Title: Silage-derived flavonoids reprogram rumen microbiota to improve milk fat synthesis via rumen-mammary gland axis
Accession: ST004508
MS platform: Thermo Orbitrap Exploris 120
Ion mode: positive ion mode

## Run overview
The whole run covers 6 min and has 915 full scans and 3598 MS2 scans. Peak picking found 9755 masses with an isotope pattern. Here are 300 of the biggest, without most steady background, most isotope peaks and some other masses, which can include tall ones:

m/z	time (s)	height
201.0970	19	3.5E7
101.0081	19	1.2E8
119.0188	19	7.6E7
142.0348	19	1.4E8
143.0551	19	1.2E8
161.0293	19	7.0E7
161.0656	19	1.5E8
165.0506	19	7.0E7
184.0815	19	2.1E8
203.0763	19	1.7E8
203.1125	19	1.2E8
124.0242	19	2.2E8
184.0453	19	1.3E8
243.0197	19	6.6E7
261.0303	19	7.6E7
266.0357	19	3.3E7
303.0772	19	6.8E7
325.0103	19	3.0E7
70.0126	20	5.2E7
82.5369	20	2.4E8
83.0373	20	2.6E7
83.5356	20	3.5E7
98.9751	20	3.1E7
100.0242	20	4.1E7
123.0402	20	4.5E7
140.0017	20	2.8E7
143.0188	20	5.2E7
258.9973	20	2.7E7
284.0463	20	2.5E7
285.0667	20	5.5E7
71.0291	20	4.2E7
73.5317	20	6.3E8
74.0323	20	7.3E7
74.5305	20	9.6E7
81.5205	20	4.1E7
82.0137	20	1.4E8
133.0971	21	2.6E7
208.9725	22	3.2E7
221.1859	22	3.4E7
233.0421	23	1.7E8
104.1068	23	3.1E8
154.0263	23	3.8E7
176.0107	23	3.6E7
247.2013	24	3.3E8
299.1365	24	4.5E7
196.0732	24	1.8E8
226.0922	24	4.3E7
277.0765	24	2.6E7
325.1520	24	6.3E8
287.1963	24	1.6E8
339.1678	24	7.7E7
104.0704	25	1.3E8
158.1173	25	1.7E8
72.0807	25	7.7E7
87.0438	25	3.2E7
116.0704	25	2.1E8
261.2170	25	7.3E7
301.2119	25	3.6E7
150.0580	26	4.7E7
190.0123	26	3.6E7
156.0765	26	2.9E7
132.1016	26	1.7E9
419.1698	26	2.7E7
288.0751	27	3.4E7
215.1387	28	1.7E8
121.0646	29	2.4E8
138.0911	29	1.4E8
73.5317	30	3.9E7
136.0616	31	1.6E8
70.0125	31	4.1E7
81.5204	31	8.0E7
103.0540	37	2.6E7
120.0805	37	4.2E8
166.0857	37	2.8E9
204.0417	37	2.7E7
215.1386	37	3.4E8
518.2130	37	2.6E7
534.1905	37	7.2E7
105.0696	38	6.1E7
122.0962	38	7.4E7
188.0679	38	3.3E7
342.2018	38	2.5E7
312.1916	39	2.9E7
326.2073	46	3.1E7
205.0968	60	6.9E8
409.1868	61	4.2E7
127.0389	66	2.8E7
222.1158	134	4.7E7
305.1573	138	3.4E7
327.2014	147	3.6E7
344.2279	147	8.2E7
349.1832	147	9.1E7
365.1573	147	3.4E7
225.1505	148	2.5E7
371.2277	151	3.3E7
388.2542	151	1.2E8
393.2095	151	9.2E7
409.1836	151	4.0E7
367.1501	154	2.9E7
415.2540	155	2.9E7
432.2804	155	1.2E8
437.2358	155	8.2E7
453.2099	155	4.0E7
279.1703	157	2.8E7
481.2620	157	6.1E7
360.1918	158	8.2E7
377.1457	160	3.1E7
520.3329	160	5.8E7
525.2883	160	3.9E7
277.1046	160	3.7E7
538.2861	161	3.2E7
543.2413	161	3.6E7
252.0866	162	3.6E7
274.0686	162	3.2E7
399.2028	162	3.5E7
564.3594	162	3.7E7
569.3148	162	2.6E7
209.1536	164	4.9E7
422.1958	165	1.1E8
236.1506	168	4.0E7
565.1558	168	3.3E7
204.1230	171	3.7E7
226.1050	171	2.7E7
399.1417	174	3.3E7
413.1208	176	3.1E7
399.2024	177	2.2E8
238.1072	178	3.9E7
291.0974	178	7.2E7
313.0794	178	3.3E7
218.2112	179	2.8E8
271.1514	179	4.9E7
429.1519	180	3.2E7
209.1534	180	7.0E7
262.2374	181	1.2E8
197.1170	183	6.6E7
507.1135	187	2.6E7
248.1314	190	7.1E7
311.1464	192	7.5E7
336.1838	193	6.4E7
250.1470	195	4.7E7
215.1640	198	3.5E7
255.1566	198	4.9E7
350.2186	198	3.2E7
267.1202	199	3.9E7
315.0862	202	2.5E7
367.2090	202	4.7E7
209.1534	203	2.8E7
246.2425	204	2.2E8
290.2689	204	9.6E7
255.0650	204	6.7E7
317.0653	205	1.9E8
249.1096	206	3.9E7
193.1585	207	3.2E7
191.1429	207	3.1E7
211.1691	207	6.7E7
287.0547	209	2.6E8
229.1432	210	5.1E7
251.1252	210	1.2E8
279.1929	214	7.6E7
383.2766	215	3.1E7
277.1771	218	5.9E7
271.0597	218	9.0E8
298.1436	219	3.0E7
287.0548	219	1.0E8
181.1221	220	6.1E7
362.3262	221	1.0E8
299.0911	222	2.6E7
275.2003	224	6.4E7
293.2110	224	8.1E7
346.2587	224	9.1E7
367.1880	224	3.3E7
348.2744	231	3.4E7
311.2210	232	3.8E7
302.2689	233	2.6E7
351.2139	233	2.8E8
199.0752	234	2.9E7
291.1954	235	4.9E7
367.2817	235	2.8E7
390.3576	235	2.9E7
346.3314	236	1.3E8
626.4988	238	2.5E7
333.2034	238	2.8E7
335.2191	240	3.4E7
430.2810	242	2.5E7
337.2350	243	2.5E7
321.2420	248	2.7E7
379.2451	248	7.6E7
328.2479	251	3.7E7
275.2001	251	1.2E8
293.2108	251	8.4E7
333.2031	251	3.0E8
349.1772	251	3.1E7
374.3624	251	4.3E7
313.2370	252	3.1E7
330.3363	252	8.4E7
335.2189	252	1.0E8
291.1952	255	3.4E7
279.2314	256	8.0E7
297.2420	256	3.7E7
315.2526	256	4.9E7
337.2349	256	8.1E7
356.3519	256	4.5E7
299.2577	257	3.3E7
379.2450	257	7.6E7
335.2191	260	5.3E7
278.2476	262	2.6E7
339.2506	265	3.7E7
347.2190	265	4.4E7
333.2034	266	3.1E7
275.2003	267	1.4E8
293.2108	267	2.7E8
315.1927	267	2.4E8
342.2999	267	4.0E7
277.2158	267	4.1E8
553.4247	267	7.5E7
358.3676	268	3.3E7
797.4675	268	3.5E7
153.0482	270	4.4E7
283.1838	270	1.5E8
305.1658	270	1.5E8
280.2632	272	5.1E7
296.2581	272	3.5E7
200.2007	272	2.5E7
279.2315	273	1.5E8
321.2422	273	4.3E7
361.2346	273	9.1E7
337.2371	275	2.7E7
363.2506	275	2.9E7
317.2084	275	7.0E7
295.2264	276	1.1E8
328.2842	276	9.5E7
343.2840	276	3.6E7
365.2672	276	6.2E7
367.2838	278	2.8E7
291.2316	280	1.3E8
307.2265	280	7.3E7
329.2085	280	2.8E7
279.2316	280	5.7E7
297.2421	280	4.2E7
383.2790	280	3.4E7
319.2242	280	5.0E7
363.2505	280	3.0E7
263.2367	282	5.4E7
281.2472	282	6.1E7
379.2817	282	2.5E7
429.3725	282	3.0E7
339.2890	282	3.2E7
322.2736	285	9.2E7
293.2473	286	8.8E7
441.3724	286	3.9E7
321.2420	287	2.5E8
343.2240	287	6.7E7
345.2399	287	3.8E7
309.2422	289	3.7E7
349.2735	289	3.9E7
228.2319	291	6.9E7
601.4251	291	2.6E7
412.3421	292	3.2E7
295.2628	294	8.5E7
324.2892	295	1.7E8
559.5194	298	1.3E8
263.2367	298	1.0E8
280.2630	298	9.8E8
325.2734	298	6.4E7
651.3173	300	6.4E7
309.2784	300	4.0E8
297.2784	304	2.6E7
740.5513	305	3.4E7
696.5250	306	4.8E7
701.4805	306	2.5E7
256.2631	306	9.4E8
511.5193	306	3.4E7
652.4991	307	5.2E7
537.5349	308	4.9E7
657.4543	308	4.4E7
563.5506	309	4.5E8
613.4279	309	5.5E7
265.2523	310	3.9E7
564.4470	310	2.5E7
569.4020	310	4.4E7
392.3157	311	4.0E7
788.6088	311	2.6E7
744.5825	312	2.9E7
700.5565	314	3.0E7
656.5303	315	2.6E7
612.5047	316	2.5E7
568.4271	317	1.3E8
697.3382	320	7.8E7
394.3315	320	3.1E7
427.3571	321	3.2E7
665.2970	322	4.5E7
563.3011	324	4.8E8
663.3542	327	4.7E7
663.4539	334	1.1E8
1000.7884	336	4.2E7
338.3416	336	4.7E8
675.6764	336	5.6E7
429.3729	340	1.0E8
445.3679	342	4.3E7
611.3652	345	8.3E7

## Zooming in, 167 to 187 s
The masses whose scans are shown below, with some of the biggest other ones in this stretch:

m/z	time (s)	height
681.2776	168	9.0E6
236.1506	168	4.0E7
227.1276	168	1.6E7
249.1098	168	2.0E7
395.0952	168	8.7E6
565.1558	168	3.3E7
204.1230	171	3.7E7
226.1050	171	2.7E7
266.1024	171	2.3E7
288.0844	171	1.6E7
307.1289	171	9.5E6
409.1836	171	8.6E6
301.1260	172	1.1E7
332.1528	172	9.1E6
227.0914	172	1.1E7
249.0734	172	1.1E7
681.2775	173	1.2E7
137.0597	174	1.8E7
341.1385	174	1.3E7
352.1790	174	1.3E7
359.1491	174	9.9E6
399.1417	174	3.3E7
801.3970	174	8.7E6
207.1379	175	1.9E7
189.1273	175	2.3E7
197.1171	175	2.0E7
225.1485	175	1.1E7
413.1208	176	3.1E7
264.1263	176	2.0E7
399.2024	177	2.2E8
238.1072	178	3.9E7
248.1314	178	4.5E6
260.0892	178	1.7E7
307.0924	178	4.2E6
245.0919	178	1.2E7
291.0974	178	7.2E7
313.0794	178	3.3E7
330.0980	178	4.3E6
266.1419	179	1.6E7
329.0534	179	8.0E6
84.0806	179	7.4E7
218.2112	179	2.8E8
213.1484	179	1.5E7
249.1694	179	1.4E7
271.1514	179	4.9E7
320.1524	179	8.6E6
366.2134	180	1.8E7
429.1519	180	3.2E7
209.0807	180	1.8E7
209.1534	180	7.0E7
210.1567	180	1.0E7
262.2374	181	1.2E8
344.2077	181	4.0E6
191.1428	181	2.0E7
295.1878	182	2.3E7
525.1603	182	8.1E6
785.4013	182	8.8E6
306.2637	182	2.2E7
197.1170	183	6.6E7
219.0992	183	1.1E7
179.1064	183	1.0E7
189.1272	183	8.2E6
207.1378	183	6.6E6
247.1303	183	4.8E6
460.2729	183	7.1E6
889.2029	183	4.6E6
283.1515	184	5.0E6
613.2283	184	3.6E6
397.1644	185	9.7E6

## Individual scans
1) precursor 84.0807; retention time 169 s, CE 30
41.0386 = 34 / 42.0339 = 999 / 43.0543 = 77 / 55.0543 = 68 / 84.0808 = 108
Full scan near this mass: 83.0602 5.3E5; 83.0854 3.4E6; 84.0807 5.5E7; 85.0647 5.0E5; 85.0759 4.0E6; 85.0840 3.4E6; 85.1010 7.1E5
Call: Composition C5H10N+; not identified further. (p = 0.99). Class: Organonitrogen compounds.
Peak assignments: 42.0339 C2H4N+; 43.0543 C3H7+; 55.0543 C4H7+; 84.0808 C5H10N+ precursor

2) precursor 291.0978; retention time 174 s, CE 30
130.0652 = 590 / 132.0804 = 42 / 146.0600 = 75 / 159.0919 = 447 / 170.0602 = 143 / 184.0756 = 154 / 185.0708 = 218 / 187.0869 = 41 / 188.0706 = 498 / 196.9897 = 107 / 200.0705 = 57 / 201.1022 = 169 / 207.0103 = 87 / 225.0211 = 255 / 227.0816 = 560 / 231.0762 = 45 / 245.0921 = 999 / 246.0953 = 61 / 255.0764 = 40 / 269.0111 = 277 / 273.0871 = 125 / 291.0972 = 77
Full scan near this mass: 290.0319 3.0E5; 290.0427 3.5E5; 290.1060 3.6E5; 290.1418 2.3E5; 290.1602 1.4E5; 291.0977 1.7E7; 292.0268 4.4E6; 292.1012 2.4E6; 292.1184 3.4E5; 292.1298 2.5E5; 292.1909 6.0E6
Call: Composition C14H15N2O5+; not identified further. (p = 1.00). Class: Carboxylic acids and derivatives.
Peak assignments: 130.0652 C9H8N+; 132.0804 C9H10N+; 146.0600 C9H8NO+; 159.0919 C10H11N2+; 170.0602 C11H8NO+; 184.0756 C12H10NO+; 185.0708 C11H9N2O+; 187.0869 C11H11N2O+; 188.0706 C11H10NO2+; 200.0705 C12H10NO2+; 201.1022 C12H13N2O+; 227.0816 C13H11N2O2+; 231.0762 C12H11N2O3+; 245.0921 C13H13N2O3+; 273.0871 C14H13N2O4+; 291.0972 C14H15N2O5+ precursor

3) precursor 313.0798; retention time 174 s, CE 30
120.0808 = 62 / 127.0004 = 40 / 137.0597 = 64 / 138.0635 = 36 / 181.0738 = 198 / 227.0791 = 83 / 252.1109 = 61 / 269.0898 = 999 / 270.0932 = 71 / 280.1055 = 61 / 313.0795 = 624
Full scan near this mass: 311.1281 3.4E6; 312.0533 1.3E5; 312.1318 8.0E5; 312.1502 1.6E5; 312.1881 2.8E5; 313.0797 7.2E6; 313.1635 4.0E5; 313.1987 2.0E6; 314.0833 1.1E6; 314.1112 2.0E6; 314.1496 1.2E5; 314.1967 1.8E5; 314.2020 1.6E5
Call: Appears at about the same time as scan 2, and the two masses fit one molecule, C14H14N2O5, as [M+H]+ there and [M+Na]+ here. Tentatively Malonyltryptophan, O=C(O)CC(=O)NC(Cc1c[nH]c2ccccc12)C(=O)O (C14H14N2O5, [M+Na]+). (p = 0.59).
Peak assignments: 120.0808 C8H10N+; 127.0004 C3H4NaO4+; 137.0597 C8H9O2+; 181.0738 C10H10N2Na+; 227.0791 C11H12N2NaO2+; 269.0898 C13H14N2NaO3+; 313.0795 C14H14N2NaO5+ precursor
Ranked candidates for C14H14N2O5 [M+Na]+: Malonyltryptophan, O=C(O)CC(=O)NC(Cc1c[nH]c2ccccc12)C(=O)O, p=0.59; not listed, p=0.41

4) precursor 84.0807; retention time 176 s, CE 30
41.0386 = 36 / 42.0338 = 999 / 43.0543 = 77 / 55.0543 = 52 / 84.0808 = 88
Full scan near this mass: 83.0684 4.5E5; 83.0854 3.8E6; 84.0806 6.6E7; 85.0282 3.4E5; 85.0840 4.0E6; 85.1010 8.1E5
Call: Composition C5H10N+; not identified further. (p = 0.99). Class: Organonitrogen compounds.
Peak assignments: 42.0338 C2H4N+; 43.0543 C3H7+; 55.0543 C4H7+; 84.0808 C5H10N+ precursor

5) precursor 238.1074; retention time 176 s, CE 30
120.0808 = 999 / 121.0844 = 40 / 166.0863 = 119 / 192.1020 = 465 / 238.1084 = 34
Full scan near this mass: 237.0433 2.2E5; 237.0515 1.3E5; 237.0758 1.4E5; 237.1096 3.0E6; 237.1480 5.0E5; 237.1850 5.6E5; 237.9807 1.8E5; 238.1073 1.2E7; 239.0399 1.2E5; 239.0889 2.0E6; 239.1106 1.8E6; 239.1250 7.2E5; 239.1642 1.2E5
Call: Tentatively N-lactoyl-phenylalanine, CC(O)C(=O)NC(Cc1ccccc1)C(=O)O (C12H15NO4, [M+H]+). (p = 0.60). Class: Carboxylic acids and derivatives.
Peak assignments: 120.0808 C8H10N+; 166.0863 C9H12NO2+; 192.1020 C11H14NO2+; 238.1084 C12H16NO4+ precursor
Ranked candidates for C12H15NO4 [M+H]+: N-lactoyl-phenylalanine, CC(O)C(=O)NC(Cc1ccccc1)C(=O)O, p=0.60; 3-hydroxypropionyl phenylalanine, O=C(CCO)NC(Cc1ccccc1)C(=O)O, p=0.07; not listed, p=0.33

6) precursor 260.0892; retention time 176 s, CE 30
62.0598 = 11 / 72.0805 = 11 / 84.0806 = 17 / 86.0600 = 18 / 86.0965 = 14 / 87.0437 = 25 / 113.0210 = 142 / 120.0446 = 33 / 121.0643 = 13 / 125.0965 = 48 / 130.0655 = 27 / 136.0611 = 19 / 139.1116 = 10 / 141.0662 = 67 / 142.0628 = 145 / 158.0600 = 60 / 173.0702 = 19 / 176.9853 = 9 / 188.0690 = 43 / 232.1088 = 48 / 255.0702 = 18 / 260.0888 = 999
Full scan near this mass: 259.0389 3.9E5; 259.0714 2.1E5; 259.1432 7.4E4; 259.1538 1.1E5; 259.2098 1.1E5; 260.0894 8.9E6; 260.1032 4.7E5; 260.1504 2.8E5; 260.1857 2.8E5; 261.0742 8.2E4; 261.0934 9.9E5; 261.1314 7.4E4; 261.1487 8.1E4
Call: Comes out with scan 5, and together they fit one molecule, C12H15NO4, as [M+H]+ there and [M+Na]+ here. Tentatively N-lactoyl-phenylalanine, CC(O)C(=O)NC(Cc1ccccc1)C(=O)O (C12H15NO4, [M+Na]+). (p = 0.57). Class: Carboxylic acids and derivatives. This ion alone may not settle the call.
Peak assignments: 62.0598 C2H8NO+; 72.0805 C4H10N+; 84.0806 C5H10N+; 86.0600 C4H8NO+; 86.0965 C5H12N+; 87.0437 C4H7O2+; 113.0210 C3H6NaO3+; 120.0446 C7H6NO+; 121.0643 C8H9O+; 125.0965 C8H13O+; 130.0655 C9H8N+; 136.0611 C4H10NO4+; 139.1116 C9H15O+; 142.0628 C8H9NNa+; 158.0600 C10H8NO+; 188.0690 C9H11NNaO2+; 260.0888 C12H15NNaO4+ precursor

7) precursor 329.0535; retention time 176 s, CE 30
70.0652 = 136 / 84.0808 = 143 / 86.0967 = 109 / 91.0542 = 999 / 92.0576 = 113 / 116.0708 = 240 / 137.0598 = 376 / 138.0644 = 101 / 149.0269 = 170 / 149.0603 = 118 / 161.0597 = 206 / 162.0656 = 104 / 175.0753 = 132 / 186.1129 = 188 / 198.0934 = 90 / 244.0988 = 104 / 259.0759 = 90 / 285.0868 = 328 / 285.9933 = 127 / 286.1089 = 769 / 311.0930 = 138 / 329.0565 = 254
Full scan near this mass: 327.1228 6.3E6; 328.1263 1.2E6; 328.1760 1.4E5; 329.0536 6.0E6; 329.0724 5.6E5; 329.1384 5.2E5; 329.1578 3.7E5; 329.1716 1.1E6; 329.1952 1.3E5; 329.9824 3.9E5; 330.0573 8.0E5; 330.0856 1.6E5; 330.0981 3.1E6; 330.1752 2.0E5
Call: Comes out with scan 3, and the two masses fit one molecule, C14H14N2O5, as [M+Na]+ there and [M+K]+ here. Tentatively Malonyltryptophan, O=C(O)CC(=O)NC(Cc1c[nH]c2ccccc12)C(=O)O (C14H14N2O5, [M+K]+). (p = 0.54). Class: Carboxylic acids and derivatives. This ion alone may not settle the call.
Peak assignments: 70.0652 C4H8N+; 84.0808 C5H10N+; 91.0542 C7H7+; 116.0708 C5H10NO2+; 137.0598 C8H9O2+; 149.0603 C9H9O2+; 161.0597 C10H9O2+; 175.0753 C11H11O2+; 329.0565 C14H14KN2O5+ precursor

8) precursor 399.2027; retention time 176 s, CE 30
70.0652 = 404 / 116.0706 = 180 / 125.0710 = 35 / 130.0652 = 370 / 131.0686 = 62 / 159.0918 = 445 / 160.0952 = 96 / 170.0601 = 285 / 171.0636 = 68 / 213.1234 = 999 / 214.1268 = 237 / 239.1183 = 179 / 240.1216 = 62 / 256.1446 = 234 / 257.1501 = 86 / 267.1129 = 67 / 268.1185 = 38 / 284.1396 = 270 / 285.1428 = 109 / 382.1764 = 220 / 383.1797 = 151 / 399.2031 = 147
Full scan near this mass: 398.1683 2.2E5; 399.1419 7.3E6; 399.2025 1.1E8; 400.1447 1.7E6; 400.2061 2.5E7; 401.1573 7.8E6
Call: Likely NC(Cc1c[nH]c2ccccc12)C(=O)N1CCCC1C(=O)N1CCCC1C(=O)O or a close isomer (C21H26N4O4, [M+H]+). (p = 0.75). Class: Polypeptides.
Peak assignments: 70.0652 C4H8N+; 116.0706 C5H10NO2+; 130.0652 C9H8N+; 159.0918 C10H11N2+; 170.0601 C11H8NO+; 213.1234 C10H17N2O3+; 239.1183 C15H15N2O+; 256.1446 C15H18N3O+; 267.1129 C16H15N2O2+; 284.1396 C16H18N3O2+; 382.1764 C21H24N3O4+; 399.2031 C21H27N4O4+ precursor

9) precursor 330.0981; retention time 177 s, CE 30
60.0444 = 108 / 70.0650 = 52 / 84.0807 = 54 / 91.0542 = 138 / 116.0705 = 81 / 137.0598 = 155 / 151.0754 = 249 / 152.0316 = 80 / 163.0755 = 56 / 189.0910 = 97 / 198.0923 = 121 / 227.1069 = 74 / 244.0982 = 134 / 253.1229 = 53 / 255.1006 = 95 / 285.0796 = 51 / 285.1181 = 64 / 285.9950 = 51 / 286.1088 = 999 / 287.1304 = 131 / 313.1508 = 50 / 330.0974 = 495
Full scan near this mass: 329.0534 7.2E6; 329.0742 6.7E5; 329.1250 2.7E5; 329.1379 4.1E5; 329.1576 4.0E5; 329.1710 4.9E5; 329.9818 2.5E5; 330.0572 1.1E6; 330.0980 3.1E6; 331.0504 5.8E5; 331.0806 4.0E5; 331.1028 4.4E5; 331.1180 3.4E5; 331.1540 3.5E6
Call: Neutral losses: CO2 to 286.1088, C3H2O3 to 244.0982. By mass alone: 116.0705 C5H10NO2+, 91.0542 C7H7+, 84.0807 C5H10N+, 70.0650 C4H8N+, 60.0444 C2H6NO+. Tentative formulas, best first: C12H21NNaO6S+ 0.29. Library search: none.

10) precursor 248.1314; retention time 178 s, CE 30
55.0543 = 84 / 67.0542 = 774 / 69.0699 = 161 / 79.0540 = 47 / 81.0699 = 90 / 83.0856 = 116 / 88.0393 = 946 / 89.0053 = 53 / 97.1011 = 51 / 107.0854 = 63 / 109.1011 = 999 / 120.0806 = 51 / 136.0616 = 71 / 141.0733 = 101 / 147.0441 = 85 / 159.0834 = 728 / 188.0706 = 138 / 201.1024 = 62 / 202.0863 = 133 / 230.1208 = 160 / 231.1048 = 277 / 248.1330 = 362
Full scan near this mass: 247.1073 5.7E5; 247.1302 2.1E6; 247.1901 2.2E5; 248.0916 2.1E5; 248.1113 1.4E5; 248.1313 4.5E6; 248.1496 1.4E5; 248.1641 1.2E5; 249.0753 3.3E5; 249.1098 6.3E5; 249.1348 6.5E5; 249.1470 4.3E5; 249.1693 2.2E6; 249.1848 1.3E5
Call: C11H22NO3S+; most likely C11H21NO3S as [M+H]+. No structure assigned. (p = 0.77).
Peak assignments: 55.0543 C4H7+; 67.0542 C5H7+; 69.0699 C5H9+; 79.0540 C6H7+; 81.0699 C6H9+; 83.0856 C6H11+; 88.0393 C3H6NO2+; 89.0053 C3H5OS+; 97.1011 C7H13+; 107.0854 C8H11+; 109.1011 C8H13+; 120.0806 C8H10N+; 141.0733 C8H13S+; 159.0834 C8H15OS+; 230.1208 C11H20NO2S+; 231.1048 C11H19O3S+; 248.1330 C11H22NO3S+ precursor

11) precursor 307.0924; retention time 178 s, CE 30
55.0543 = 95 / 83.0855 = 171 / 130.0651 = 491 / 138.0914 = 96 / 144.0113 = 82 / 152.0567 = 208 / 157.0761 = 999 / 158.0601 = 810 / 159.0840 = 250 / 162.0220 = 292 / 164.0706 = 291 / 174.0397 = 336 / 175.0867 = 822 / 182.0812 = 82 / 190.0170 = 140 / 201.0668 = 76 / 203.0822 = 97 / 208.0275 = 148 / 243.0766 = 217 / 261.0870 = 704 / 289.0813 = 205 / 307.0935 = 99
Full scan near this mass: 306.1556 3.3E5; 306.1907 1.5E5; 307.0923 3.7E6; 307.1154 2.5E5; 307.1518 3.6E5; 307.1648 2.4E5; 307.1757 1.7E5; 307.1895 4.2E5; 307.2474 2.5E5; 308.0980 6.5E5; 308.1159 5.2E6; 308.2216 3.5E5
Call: C14H15N2O6+; most likely C14H14N2O6 as [M+H]+. No structure assigned. (p = 0.93).
Peak assignments: 55.0543 C4H7+; 83.0855 C6H11+; 130.0651 C9H8N+; 138.0914 C8H12NO+; 157.0761 C10H9N2+; 158.0601 C10H8NO+; 164.0706 C9H10NO2+; 174.0397 C6H8NO5+; 175.0867 C10H11N2O+; 182.0812 C9H12NO3+; 201.0668 C11H9N2O2+; 203.0822 C11H11N2O2+; 243.0766 C13H11N2O3+; 261.0870 C13H13N2O4+; 289.0813 C14H13N2O5+; 307.0935 C14H15N2O6+ precursor

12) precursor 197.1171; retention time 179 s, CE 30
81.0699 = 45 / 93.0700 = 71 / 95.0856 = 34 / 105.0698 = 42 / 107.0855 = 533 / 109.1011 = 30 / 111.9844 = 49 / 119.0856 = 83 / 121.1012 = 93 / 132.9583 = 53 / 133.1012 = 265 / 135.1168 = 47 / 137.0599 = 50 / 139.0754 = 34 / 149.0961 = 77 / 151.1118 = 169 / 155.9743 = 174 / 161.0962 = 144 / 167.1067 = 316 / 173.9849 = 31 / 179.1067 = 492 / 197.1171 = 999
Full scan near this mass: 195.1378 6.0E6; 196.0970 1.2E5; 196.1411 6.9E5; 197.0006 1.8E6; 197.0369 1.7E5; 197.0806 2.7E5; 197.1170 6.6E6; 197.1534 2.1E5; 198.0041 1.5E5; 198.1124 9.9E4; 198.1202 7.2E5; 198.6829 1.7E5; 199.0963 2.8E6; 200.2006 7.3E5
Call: [M+H]+ of C11H16O3. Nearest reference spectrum Loliolide, CC1(C)CC(O)CC2(C)OC(=O)C=C12; the fit is partial, so an isomer is as likely.
Peak assignments: 81.0699 C6H9+; 93.0700 C7H9+; 95.0856 C7H11+; 105.0698 C8H9+; 107.0855 C8H11+; 109.1011 C8H13+; 119.0856 C9H11+; 133.1012 C10H13+; 135.1168 C10H15+; 137.0599 C8H9O2+; 151.1118 C10H15O+; 161.0962 C11H13O+; 179.1067 C11H15O2+; 197.1171 C11H17O3+ precursor

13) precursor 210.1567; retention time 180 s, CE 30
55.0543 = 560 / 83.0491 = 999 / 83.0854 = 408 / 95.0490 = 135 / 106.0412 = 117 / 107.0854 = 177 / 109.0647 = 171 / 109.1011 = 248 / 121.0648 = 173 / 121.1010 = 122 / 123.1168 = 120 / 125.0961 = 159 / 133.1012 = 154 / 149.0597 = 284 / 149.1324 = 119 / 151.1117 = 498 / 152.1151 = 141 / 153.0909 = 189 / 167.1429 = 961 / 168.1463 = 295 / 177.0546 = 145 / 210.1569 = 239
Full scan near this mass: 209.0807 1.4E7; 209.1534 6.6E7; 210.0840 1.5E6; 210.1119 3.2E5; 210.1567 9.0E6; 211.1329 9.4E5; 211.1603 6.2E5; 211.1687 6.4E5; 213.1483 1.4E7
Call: Composition C13H21O2+; not identified further. The selected precursor is its M+1 isotope peak. (p = 0.98)

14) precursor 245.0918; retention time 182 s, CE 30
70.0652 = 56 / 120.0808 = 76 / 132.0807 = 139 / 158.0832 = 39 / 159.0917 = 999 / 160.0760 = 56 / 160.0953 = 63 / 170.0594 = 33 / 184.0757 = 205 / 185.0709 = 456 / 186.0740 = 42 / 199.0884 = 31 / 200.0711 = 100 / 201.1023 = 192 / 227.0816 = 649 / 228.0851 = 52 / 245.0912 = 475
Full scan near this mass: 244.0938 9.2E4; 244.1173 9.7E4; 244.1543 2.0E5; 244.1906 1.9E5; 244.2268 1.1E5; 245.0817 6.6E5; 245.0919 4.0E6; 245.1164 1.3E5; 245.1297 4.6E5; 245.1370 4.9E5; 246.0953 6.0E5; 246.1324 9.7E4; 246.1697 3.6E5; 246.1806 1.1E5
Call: Appears at about the same time as scan 2, whose fragments include this mass, so it may be a piece formed before the scan. Without that clue: Composition C13H13N2O3+; not identified further. (p = 1.00).
Peak assignments: 70.0652 C4H8N+; 120.0808 C8H10N+; 132.0807 C9H10N+; 159.0917 C10H11N2+; 160.0760 C10H10NO+; 184.0757 C12H10NO+; 185.0709 C11H9N2O+; 200.0711 C12H10NO2+; 201.1023 C12H13N2O+; 227.0816 C13H11N2O2+; 245.0912 C13H13N2O3+ precursor

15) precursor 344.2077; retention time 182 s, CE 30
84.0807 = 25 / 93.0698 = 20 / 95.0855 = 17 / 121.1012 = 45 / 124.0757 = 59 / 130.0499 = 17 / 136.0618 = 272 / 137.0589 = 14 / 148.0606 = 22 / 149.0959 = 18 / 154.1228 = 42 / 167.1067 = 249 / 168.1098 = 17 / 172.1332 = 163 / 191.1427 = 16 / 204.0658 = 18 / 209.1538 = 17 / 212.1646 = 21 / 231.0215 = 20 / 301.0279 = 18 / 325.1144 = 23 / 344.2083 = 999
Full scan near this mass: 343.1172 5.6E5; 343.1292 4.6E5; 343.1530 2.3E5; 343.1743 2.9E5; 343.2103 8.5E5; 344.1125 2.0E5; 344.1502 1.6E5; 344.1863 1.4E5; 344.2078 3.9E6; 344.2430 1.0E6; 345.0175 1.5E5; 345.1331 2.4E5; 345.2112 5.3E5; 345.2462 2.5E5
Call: By mass alone: 172.1332 C9H18NO2+, 154.1228 C9H16NO+, 149.0959 C10H13O+, 148.0606 C5H10NO4+, 136.0618 C5H6N5+, 130.0499 C5H8NO3+, 124.0757 C7H10NO+, 121.1012 C9H13+, 95.0855 C7H11+, 93.0698 C7H9+, 84.0807 C5H10N+. Commonly read as 136.0618 (protonated adenine), though other structures fit. Tentative formulas, best first: C18H26N5O2+ 0.24. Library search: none.

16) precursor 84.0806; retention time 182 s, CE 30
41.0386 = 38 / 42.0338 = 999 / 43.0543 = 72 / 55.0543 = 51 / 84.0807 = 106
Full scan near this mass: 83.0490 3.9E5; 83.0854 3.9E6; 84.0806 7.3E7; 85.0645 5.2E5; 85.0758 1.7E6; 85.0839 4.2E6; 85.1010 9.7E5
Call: Composition C5H10N+; not identified further. (p = 0.99). Class: Organonitrogen compounds. May be an in-source fragment.
Peak assignments: 42.0338 C2H4N+; 43.0543 C3H7+; 55.0543 C4H7+; 84.0807 C5H10N+ precursor

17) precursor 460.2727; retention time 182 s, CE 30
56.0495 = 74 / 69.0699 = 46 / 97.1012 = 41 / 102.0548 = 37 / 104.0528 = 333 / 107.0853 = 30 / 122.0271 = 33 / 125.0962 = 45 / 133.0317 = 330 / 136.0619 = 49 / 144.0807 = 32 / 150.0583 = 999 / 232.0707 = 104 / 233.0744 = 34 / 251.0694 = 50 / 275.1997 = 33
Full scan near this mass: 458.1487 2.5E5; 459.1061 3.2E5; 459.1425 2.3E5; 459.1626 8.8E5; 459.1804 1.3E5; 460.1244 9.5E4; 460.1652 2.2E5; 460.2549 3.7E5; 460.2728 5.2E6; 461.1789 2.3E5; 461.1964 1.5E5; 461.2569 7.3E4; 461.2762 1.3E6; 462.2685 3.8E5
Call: Ion formula probably C23H42NO6S+. (p = 0.76).
Peak assignments: 56.0495 C3H6N+; 69.0699 C5H9+; 97.1012 C7H13+; 104.0528 C4H10NS+; 125.0962 C8H13O+; 133.0317 C5H9O2S+; 150.0583 C5H12NO2S+

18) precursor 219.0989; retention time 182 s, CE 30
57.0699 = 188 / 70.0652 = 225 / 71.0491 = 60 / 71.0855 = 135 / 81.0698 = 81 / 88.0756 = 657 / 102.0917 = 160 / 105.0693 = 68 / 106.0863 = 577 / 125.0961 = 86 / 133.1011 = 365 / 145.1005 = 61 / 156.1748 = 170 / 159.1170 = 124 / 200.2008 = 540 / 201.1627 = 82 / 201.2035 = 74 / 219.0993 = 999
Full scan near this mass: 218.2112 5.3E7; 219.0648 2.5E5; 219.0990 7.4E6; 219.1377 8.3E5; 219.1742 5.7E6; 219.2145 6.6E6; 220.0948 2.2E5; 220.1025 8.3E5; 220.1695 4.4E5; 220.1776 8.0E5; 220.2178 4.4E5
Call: Elutes with scan 12, and the two masses fit one molecule, C11H16O3, as [M+H]+ there and [M+Na]+ here. Going by this scan only: By mass alone: 145.1005 C11H13+, 133.1011 C10H13+, 125.0961 C8H13O+, 106.0863 C4H12NO2+, 105.0693 C8H9+, 102.0917 C5H12NO+, 88.0756 C4H10NO+, 81.0698 C6H9+, 71.0855 C5H11+, 71.0491 C4H7O+, 70.0652 C4H8N+, 57.0699 C4H9+. Commonly read as 70.0652 (proline immonium), though other structures fit. No formula scored well. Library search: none. The spectrum may be mixed.

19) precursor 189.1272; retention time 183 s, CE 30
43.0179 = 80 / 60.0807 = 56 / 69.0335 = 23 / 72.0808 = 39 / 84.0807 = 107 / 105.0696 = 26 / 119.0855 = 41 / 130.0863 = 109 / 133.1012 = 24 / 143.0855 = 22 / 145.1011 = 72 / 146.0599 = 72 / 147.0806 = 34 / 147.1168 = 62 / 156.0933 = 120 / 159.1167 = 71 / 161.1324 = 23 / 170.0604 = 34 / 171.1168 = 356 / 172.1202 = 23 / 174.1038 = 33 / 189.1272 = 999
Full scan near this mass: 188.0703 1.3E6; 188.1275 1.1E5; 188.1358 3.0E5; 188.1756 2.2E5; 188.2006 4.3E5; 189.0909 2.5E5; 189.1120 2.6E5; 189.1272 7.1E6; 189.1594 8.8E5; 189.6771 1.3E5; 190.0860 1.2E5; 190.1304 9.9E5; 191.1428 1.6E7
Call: Neutral losses: H2O to 171.1168, CH2O to 159.1167, C2H2O to 147.1168. By mass alone: 171.1168 C13H15+, 161.1324 C12H17+, 159.1167 C12H15+, 147.1168 C11H15+, 145.1011 C11H13+, 143.0855 C11H11+, 133.1012 C10H13+, 119.0855 C9H11+, 105.0696 C8H9+, 69.0335 C4H5O+, 43.0179 C2H3O+. No formula scored well. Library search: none.

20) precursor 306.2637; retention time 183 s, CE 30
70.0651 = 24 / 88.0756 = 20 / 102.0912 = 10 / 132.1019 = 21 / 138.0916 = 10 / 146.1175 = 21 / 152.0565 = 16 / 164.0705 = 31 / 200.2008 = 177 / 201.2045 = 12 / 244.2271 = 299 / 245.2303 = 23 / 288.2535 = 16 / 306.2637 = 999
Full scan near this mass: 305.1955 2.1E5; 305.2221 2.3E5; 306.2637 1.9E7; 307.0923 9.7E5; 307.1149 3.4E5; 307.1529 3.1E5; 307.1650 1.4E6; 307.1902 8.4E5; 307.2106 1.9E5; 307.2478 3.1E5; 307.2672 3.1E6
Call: Tentatively 2-[2-[2-(2-hydroxyethoxy)ethyl-octylamino]ethoxy]ethanol, CCCCCCCCN(CCOCCO)CCOCCO (C16H35NO4, [M+H]+). (p = 0.58).
Peak assignments: 70.0651 C4H8N+; 88.0756 C4H10NO+; 132.1019 C6H14NO2+; 146.1175 C7H16NO2+; 200.2008 C12H26NO+; 244.2271 C14H30NO2+; 288.2535 C16H34NO3+; 306.2637 C16H36NO4+ precursor
Ranked candidates for C16H35NO4 [M+H]+: 2-[2-[2-(2-hydroxyethoxy)ethyl-octylamino]ethoxy]ethanol, CCCCCCCCN(CCOCCO)CCOCCO, p=0.58; not listed, p=0.42

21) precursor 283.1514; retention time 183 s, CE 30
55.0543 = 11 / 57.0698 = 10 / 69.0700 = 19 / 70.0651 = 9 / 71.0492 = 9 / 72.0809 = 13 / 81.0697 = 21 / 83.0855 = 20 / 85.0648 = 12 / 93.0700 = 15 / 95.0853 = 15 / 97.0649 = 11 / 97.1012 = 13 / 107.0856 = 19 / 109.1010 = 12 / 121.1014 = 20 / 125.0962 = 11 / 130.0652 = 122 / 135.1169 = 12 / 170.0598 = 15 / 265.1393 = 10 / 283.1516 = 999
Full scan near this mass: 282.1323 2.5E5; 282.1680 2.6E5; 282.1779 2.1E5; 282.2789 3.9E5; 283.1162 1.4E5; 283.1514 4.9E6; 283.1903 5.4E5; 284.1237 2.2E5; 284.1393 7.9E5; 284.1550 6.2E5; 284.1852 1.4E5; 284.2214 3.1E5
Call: By mass alone: 130.0652 C9H8N+, 125.0962 C8H13O+, 121.1014 C9H13+, 109.1010 C8H13+, 107.0856 C8H11+, 97.1012 C7H13+, 97.0649 C6H9O+, 95.0853 C7H11+, 93.0700 C7H9+, 85.0648 C5H9O+, 83.0855 C6H11+, 81.0697 C6H9+, 72.0809 C4H10N+, 71.0492 C4H7O+, 70.0651 C4H8N+, 69.0700 C5H9+, 57.0698 C4H9+, 55.0543 C4H7+. Commonly read as 130.0652 (indole methylene), though other structures fit. No formula scored well. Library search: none.

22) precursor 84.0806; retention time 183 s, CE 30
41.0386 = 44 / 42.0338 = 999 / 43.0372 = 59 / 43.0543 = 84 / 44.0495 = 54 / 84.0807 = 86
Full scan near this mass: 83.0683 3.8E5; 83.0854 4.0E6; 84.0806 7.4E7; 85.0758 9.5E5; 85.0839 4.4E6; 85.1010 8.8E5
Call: Composition C5H10N+; not identified further. (p = 0.99).
Peak assignments: 41.0386 C3H5+; 42.0338 C2H4N+; 43.0543 C3H7+; 44.0495 C2H6N+; 84.0807 C5H10N+ precursor

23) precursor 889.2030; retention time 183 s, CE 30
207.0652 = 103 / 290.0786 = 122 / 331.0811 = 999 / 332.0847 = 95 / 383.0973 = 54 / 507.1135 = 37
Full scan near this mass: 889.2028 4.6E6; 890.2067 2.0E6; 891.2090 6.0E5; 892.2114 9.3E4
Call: [M+H]+ of C40H40O23; a weak lead is Tricin 7-[sinapoyl-(->2)-glucuronyl-(1->2)-glucuronide], COc1cc(C=CC(=O)OC2C(OC3C(Oc4cc(O)c5c(=O)cc(-c6cc(OC)c(O)c(OC)c6)oc5c4)OC(C(=O)O)C(O)C3O)OC(C(=O)O)C(O)C2O)cc(OC)c1O or something close to it. (p = 0.63).
Peak assignments: 207.0652 C11H11O4+; 290.0786 C15H14O6+•; 331.0811 C17H15O7+; 383.0973 C17H19O10+

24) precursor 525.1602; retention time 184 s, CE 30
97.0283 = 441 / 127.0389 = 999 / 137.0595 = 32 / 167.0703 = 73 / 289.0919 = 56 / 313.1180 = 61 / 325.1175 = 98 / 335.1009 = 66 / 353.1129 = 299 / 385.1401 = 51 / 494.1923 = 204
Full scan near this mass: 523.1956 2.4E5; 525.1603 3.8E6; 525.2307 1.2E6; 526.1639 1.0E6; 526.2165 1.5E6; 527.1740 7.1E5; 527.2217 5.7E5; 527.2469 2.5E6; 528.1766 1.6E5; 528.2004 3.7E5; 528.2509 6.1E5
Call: C24H29O13+; most likely C24H28O13 as [M+H]+. No structure assigned. (p = 0.77).
Peak assignments: 97.0283 C5H5O2+; 127.0389 C6H7O3+; 167.0703 C9H11O3+; 289.0919 C12H17O8+
Ranked candidates for C24H28O13 [M+H]+: Cc1occc(=O)c1OC1OC(COC2OCC(O)(COC(=O)c3ccccc3)C2O)C(O)C(O)C1O (in silico), p=0.10; Cc1occc(=O)c1OC1OC(CO)C(O)C(O)C1OC1OCC(O)(COC(=O)c2ccccc2)C1O (in silico), p=0.04; not listed, p=0.86

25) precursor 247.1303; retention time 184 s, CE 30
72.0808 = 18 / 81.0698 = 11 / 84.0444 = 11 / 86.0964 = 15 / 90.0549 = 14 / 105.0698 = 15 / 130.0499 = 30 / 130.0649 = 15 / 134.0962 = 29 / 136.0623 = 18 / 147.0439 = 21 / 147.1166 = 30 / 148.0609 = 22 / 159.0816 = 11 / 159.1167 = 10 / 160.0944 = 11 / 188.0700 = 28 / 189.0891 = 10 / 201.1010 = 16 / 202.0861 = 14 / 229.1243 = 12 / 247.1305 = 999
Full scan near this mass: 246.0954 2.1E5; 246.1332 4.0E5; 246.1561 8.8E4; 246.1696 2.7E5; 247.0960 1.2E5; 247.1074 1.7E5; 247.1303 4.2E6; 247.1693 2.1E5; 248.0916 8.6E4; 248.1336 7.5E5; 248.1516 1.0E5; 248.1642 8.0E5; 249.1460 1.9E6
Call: By mass alone: 147.1166 C11H15+, 130.0499 C5H8NO3+, 105.0698 C8H9+, 90.0549 C3H8NO2+, 86.0964 C5H12N+, 84.0444 C4H6NO+, 81.0698 C6H9+, 72.0808 C4H10N+. Commonly read as 86.0964 (leucine or isoleucine immonium), 84.0444 (glutamate or glutamine fragment), though other structures fit. No formula scored well. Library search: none.

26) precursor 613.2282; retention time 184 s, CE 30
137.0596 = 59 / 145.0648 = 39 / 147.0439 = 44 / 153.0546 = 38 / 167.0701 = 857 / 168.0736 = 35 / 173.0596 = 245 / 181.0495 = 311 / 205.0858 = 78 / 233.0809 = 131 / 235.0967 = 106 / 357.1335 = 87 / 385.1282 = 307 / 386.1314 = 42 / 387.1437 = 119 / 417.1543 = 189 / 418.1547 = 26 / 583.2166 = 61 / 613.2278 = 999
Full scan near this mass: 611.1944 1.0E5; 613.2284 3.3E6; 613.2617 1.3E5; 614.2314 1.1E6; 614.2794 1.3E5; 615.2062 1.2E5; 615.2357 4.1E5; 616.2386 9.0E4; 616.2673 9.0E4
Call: Ion formula probably C32H37O12+. (p = 0.82). Class: Furanoid lignans.
Peak assignments: 137.0596 C8H9O2+; 145.0648 C10H9O+; 147.0439 C9H7O2+; 153.0546 C8H9O3+; 167.0701 C9H11O3+; 173.0596 C11H9O2+; 181.0495 C9H9O4+; 205.0858 C12H13O3+; 233.0809 C13H13O4+; 235.0967 C13H15O4+; 357.1335 C20H21O6+; 385.1282 C21H21O7+; 387.1437 C21H23O7+; 417.1543 C22H25O8+; 583.2166 C31H35O11+; 613.2278 C32H37O12+ precursor

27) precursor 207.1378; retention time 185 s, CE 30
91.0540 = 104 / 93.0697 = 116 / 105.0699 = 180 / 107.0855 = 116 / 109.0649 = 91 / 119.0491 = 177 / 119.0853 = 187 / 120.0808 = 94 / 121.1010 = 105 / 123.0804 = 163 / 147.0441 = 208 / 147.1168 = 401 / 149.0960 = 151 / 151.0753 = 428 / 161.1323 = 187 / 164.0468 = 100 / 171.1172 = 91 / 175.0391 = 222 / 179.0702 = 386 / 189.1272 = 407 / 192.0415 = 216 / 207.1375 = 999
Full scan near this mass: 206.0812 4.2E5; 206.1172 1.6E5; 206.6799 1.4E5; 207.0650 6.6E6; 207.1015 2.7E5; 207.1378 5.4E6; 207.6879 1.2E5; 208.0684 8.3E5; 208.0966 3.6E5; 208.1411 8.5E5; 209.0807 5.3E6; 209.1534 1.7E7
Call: Neutral losses: H2O to 189.1272, CH2O2 to 161.1323, C4H8 to 151.0753, C2H4O2 to 147.1168. Tentative formulas, best first: C13H19O2+ 0.89. Assuming C13H19O2+: fragment formulas: 189.1272 C13H17O+, 171.1172 C13H15+, 161.1323 C12H17+, 151.0753 C9H11O2+, 149.0960 C10H13O+, 147.1168 C11H15+, 123.0804 C8H11O+, 121.1010 C9H13+, 119.0853 C9H11+, 119.0491 C8H7O+, 109.0649 C7H9O+, 107.0855 C8H11+, 105.0699 C8H9+, 93.0697 C7H9+, 91.0540 C7H7+. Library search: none. The spectrum may be mixed.

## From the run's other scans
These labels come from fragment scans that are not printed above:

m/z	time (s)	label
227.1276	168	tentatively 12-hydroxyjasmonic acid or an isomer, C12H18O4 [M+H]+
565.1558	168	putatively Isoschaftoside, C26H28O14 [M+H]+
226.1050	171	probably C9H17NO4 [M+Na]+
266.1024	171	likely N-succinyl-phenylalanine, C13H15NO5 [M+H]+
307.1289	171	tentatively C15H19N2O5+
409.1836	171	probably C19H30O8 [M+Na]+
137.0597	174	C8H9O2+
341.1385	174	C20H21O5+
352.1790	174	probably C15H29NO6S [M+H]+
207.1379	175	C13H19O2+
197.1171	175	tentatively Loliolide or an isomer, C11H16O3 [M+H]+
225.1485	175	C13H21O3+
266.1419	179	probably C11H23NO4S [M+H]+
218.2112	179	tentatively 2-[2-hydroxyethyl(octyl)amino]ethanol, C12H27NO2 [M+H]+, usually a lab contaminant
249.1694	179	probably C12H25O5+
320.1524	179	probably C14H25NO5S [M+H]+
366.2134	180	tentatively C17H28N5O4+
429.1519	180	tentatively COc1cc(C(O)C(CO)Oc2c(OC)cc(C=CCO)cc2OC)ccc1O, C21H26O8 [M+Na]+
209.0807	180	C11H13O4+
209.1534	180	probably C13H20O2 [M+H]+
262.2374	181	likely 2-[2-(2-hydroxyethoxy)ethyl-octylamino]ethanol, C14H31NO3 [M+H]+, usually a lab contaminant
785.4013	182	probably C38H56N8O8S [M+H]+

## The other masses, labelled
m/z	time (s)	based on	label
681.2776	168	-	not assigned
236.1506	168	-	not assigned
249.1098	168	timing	probably [M+Na]+ of the molecule that gives 227.1276 (tentatively 12-hydroxyjasmonic acid or an isomer)
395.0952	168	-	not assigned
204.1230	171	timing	probably [M+H]+ of the molecule that gives 226.1050 (C9H17NO4)
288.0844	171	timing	probably [M+Na]+ of the molecule that gives 266.1024 (likely N-succinyl-phenylalanine)
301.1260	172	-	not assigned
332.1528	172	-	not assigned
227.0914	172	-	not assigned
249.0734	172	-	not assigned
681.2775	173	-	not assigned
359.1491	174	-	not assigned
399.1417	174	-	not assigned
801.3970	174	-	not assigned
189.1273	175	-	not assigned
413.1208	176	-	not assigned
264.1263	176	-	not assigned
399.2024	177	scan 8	likely NC(Cc1c[nH]c2ccccc12)C(=O)N1CCCC1C(=O)N1CCCC1C(=O)O or an isomer, C21H26N4O4 [M+H]+
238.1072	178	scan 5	tentatively N-lactoyl-phenylalanine, C12H15NO4 [M+H]+
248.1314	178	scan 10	probably C11H21NO3S [M+H]+
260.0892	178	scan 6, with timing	probably [M+Na]+ of the molecule that gives 238.1072 (tentatively N-lactoyl-phenylalanine)
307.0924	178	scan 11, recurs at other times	probably C14H14N2O6 [M+H]+ (perhaps background, or a peak's tail)
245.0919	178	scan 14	C13H13N2O3+
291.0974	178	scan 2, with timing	probably [M+H]+ of the molecule that gives 313.0794 (tentatively Malonyltryptophan)
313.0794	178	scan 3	tentatively Malonyltryptophan, C14H14N2O5 [M+Na]+
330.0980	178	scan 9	not assigned
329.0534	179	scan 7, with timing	probably [M+K]+ of the molecule that gives 313.0794 (tentatively Malonyltryptophan)
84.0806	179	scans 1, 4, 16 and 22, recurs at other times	C5H10N+ (perhaps background, or a peak's tail)
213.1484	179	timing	probably [M+H-2H2O]+ of the molecule that gives 249.1694 (C12H24O5)
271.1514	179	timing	probably [M+Na]+ of the molecule that gives 249.1694 (C12H24O5)
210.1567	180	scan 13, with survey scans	probably an isotope peak of 209.1534
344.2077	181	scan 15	not assigned
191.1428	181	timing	probably [M+H-H2O]+ of the molecule that gives 209.1534 (C13H20O2)
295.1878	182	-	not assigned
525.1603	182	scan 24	probably C24H28O13 [M+H]+
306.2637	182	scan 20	tentatively 2-[2-[2-(2-hydroxyethoxy)ethyl-octylamino]ethoxy]ethanol, C16H35NO4 [M+H]+, usually a lab contaminant
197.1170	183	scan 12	tentatively Loliolide or an isomer, C11H16O3 [M+H]+
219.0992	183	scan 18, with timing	probably [M+Na]+ of the molecule that gives 197.1170 (tentatively Loliolide or an isomer)
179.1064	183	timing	probably [M+H-H2O]+ of the molecule that gives 197.1170 (tentatively Loliolide or an isomer)
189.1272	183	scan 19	not assigned
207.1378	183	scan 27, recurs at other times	not assigned (perhaps background, or a peak's tail)
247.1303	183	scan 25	not assigned
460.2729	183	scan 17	tentatively C23H42NO6S+
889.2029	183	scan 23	tentatively Tricin 7-[sinapoyl-(->2)-glucuronyl-(1->2)-glucuronide] or an isomer, C40H40O23 [M+H]+
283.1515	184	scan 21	not assigned
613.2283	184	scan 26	tentatively C32H37O12+
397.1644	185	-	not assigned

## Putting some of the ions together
- At 168 s, 2 masses probably come from one molecule, tentatively 12-hydroxyjasmonic acid or an isomer (C12H18O4): 227.1276 [M+H]+ and 249.1098 [M+Na]+.
- At 171 s, 2 masses probably come from one molecule, likely N-succinyl-phenylalanine (C13H15NO5): 266.1024 [M+H]+ and 288.0844 [M+Na]+.
- At 171 s, 2 masses probably come from one molecule, C9H17NO4: 226.1050 [M+Na]+ and 204.1230 [M+H]+.
- At 178 s, 2 masses probably come from one molecule, tentatively N-lactoyl-phenylalanine (C12H15NO4): 238.1072 [M+H]+ and 260.0892 [M+Na]+.
- At 178 s, 3 masses probably come from one molecule, tentatively Malonyltryptophan (C14H14N2O5): 313.0794 [M+Na]+, 291.0974 [M+H]+ and 329.0534 [M+K]+.
- At 179 s, 3 masses probably come from one molecule, C12H24O5: 249.1694 [M+H]+, 271.1514 [M+Na]+ and 213.1484 [M+H-2H2O]+.
- At 180 s, 2 masses probably come from one molecule, C13H20O2: 209.1534 [M+H]+ and 191.1428 [M+H-H2O]+.
- At 183 s, 3 masses probably come from one molecule, tentatively Loliolide or an isomer (C11H16O3): 197.1170 [M+H]+, 219.0992 [M+Na]+ and 179.1064 [M+H-H2O]+.